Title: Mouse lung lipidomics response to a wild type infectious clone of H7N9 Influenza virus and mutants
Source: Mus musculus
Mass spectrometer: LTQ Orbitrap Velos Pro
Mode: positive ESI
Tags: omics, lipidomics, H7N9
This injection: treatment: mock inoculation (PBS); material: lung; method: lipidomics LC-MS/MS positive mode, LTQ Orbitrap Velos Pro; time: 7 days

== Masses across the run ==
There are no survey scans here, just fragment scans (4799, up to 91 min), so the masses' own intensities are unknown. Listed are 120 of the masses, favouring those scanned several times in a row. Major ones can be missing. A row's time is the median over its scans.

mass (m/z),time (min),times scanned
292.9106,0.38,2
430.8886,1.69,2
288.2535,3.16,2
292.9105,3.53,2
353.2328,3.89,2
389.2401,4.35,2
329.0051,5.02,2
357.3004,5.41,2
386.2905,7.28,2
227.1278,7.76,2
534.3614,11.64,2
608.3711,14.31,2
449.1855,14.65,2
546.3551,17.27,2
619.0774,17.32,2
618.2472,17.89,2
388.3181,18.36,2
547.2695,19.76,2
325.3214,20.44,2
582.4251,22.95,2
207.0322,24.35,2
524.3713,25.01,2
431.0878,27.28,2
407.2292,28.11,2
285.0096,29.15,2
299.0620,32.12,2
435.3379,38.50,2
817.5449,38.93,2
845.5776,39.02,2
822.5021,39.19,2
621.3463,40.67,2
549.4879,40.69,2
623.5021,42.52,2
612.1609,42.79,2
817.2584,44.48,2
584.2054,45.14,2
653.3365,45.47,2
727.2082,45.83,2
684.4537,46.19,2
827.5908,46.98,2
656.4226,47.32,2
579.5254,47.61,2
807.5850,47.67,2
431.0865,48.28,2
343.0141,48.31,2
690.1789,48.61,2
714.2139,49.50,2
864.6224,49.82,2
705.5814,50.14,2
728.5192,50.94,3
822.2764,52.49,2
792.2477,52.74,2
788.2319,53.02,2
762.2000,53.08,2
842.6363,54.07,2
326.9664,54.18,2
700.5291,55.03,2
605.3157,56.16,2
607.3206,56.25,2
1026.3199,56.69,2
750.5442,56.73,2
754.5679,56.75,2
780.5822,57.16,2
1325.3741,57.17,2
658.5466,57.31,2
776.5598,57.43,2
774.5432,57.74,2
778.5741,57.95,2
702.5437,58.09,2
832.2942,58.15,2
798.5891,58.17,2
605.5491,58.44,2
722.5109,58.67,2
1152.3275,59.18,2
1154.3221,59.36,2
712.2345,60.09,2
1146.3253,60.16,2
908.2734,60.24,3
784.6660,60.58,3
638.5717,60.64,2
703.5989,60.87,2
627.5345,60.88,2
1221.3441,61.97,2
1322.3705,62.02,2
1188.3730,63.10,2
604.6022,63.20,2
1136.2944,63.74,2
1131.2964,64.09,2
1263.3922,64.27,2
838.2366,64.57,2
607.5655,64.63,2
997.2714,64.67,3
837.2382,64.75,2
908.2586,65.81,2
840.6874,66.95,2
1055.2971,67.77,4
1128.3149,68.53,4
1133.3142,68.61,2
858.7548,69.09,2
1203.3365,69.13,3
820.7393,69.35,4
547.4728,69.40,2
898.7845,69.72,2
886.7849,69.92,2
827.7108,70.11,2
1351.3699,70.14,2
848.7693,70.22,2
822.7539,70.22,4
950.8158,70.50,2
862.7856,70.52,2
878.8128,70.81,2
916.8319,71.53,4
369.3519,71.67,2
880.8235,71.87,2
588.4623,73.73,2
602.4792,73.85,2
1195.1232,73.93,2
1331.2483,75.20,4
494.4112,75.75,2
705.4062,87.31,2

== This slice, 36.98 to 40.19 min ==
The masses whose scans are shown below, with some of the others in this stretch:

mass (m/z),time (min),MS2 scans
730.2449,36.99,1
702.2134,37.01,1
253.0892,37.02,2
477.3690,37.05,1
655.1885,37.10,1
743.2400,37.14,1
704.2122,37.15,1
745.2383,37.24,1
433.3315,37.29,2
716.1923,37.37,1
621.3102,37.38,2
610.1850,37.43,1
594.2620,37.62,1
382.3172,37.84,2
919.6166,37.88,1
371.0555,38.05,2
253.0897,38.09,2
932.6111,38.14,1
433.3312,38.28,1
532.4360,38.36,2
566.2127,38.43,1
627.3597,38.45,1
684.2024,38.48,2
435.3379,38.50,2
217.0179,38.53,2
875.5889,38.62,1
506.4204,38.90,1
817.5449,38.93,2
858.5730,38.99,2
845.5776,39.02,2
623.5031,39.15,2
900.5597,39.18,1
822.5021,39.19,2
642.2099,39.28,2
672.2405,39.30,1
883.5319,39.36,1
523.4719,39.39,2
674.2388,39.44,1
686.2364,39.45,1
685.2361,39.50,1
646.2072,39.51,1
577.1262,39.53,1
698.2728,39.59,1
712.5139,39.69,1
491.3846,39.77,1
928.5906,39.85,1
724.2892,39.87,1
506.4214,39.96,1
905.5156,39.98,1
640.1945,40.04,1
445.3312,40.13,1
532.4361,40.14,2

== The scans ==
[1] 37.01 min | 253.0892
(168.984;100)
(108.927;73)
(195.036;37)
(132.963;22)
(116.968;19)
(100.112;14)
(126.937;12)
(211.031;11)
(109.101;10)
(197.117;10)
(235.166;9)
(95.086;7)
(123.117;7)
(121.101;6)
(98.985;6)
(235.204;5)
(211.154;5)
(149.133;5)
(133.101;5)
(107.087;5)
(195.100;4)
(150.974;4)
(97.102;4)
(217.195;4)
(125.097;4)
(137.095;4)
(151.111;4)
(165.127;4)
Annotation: Low-mass fragments fit 149.133 C11H17+, 123.117 C9H15+, 121.101 C9H13+, 109.101 C8H13+, 95.086 C7H11+.

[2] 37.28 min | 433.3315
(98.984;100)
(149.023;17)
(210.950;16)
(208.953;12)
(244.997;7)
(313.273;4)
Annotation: Ion formula probably C27H45O4+. Some main peaks are unassigned, so the spectrum may be mixed.

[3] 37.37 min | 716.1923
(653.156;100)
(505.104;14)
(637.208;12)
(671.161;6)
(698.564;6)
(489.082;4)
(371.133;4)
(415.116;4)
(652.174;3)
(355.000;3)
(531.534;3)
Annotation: Candidate ion formulas, none certain: C28H40NNaO17P+ 0.15.

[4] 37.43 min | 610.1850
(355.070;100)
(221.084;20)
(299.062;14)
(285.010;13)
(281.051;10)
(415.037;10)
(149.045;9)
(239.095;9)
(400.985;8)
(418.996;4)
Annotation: Likely siloxane background ion. Confidence 0.95.

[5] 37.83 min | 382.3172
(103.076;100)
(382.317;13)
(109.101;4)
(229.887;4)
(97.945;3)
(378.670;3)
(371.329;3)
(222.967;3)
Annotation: Low-mass fragments fit 103.076 C5H11O2+.

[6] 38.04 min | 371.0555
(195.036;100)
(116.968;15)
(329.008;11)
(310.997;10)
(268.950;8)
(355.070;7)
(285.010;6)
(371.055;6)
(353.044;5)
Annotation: Likely metal adduct ion. This scan alone may not settle the call. Confidence 0.72.

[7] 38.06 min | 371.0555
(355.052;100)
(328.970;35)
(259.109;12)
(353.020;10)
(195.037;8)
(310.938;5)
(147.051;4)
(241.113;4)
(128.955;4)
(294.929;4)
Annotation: Likely metal adduct ion. This scan alone may not settle the call. Confidence 0.66.

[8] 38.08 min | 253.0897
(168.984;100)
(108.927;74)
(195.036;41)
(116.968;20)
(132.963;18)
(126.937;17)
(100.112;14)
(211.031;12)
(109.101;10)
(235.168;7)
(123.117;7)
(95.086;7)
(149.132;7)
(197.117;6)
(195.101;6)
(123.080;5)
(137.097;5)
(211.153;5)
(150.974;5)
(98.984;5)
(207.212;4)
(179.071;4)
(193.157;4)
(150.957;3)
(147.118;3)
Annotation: Low-mass fragments fit 149.132 C11H17+, 137.097 C9H13O+, 123.117 C9H15+, 109.101 C8H13+, 95.086 C7H11+.

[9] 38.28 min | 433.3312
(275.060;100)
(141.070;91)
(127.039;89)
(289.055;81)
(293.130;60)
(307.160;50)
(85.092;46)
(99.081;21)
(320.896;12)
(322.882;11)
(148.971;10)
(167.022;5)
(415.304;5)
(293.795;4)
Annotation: Low-mass fragments fit 141.070 C11H9+, 127.039 C6H7O3+, 99.081 C6H11O+.

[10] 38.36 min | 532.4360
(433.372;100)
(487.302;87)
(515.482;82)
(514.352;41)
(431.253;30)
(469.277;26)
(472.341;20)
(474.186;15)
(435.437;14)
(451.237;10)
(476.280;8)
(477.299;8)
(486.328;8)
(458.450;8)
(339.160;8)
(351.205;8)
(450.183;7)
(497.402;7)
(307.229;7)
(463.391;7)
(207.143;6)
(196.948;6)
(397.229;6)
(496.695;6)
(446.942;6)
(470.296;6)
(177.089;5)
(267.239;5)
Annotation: Ion formula probably C33H58NO4+. Some main peaks are unassigned, so the spectrum may be mixed.

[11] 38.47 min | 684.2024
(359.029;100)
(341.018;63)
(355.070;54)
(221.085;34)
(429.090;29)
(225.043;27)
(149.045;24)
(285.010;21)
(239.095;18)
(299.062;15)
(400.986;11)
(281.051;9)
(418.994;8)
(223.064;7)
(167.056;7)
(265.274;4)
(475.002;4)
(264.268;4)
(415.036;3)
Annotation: Likely siloxane background ion. Confidence 0.95.

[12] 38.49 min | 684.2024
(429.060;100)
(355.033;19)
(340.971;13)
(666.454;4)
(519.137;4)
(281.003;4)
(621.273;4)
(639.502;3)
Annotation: Likely siloxane background ion. This scan alone may not settle the call. Confidence 0.93.

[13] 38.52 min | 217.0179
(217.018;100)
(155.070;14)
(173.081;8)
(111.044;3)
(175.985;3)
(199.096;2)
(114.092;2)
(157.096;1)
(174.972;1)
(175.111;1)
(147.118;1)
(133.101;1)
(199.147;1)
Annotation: Low-mass fragments fit 111.044 C6H7O2+.

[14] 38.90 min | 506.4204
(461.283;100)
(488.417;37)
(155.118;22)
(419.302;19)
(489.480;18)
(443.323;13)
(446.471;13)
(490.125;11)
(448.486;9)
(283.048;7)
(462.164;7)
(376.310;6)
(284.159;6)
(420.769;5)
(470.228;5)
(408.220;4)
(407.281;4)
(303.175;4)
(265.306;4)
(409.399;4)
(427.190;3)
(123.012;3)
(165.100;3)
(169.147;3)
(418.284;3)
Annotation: Ion formula probably C31H56NO4+. Some main peaks are unassigned, so the spectrum may be mixed.

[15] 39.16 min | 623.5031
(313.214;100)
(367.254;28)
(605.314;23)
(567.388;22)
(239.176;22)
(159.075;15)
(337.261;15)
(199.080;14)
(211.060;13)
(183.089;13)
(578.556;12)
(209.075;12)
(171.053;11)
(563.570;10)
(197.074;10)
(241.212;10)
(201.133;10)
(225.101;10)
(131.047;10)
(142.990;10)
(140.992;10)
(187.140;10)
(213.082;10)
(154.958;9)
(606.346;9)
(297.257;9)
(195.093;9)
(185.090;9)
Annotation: Composition C41H67O4+; not identified further. This scan alone may not settle the call. Some main peaks are unassigned, so the spectrum may be mixed.

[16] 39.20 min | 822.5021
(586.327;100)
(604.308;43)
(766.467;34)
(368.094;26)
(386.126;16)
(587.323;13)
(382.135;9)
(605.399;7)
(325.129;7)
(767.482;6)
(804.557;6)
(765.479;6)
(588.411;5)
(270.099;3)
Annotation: C48H69N3NaO7+; most likely C48H69N3O7 as [M+Na]+. No structure assigned. This scan alone may not settle the call. Confidence 0.83.
Annotated peaks:
- m/z 325.129 C16H21O7+
- m/z 382.135 C27H16N3+
Possible structures for C48H69N3O7 [M+Na]+ (probability):
- CC(C)(C)c1cc(Cn2c(=O)n(Cc3cc(C(C)(C)C)c(O)c(C(C)(C)C)c3)c(=O)n(Cc3cc(C(C)(C)C)c(O)c(C(C)(C)CO)c3)c2=O)cc(C(C)(C)C)c1O (in silico) 0.05
- CC(C)(C)c1cc(Cn2c(=O)n(Cc3cc(C(C)(C)C)c(O)c(C(C)(C)C)c3)c(=O)n(C(O)c3cc(C(C)(C)C)c(O)c(C(C)(C)C)c3)c2=O)cc(C(C)(C)C)c1O (in silico) 0.03
- CC(C)(C)c1cc(Cn2c(=O)n(Cc3cc(C(C)(C)C)c(O)c(C(C)(C)C)c3)c(=O)n(Cc3cc(C(C)(C)C)c(O)c(C(C)(C)C)c3O)c2=O)cc(C(C)(C)C)c1O (in silico) 0.03
- something else 0.89

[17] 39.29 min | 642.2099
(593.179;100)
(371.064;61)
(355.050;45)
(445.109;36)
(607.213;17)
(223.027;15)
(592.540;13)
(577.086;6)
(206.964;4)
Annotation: Likely siloxane background ion. This scan alone may not settle the call. Confidence 0.93.

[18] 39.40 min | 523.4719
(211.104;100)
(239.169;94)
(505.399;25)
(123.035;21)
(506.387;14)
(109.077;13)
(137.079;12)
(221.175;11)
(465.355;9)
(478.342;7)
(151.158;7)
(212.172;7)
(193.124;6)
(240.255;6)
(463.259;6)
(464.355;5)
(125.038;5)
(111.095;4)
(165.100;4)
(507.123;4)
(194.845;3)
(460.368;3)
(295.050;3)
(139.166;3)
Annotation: Composition C33H63O4+; not identified further. This scan alone may not settle the call.

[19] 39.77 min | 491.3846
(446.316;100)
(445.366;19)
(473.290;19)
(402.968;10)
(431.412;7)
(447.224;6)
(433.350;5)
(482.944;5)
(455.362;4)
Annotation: Candidate ion formulas, none certain: C29H51N2O4+ 0.18.

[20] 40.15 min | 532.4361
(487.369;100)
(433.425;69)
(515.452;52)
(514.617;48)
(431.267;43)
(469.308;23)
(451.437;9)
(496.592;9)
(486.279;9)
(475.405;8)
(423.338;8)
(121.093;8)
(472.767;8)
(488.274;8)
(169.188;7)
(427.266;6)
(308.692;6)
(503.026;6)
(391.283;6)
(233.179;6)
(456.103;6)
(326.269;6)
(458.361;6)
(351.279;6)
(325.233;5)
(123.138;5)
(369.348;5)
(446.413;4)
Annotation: Ion formula probably C33H58NO4+.

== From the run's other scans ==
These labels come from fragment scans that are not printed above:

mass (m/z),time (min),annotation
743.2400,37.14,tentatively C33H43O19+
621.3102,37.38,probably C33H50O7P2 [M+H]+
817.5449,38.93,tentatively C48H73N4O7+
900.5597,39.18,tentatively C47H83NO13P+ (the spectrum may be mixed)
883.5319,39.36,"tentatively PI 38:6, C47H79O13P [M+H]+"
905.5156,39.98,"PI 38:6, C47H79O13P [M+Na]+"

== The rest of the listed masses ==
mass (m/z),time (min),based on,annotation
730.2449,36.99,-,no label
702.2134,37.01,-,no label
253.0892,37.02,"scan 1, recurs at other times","no label (perhaps background, or a peak's tail)"
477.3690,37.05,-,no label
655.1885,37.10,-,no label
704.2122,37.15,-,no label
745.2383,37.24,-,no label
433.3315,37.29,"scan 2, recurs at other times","tentatively C27H45O4+ (the spectrum may be mixed) (perhaps background, or a peak's tail)"
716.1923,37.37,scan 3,no label
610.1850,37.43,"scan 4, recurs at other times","probably a siloxane background ion (perhaps background, or a peak's tail)"
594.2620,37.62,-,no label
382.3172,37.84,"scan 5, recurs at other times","no label (perhaps background, or a peak's tail)"
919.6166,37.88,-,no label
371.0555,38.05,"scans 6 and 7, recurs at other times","probably a metal adduct ion (perhaps background, or a peak's tail)"
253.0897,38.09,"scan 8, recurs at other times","no label (perhaps background, or a peak's tail)"
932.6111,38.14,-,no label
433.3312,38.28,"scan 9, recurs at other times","no label (perhaps background, or a peak's tail)"
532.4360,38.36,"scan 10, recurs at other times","tentatively C33H58NO4+ (the spectrum may be mixed) (perhaps background, or a peak's tail)"
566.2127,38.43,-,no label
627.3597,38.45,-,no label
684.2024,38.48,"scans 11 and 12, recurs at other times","probably a siloxane background ion (perhaps background, or a peak's tail)"
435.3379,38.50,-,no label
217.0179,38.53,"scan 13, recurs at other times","no label (perhaps background, or a peak's tail)"
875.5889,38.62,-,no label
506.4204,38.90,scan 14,tentatively C31H56NO4+ (the spectrum may be mixed)
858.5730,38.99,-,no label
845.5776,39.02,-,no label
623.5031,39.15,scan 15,probably C41H67O4+ (the spectrum may be mixed)
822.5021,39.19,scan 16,probably C48H69N3O7 [M+Na]+
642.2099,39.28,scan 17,probably a siloxane background ion
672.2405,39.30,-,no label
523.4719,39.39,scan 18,probably C33H63O4+
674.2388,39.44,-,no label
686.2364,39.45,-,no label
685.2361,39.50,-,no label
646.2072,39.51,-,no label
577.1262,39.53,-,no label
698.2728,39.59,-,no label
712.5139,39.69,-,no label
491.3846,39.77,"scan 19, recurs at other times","no label (perhaps background, or a peak's tail)"
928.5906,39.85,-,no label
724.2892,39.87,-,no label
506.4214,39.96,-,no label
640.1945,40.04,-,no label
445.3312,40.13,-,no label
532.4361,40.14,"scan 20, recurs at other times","tentatively C33H58NO4+ (perhaps background, or a peak's tail)"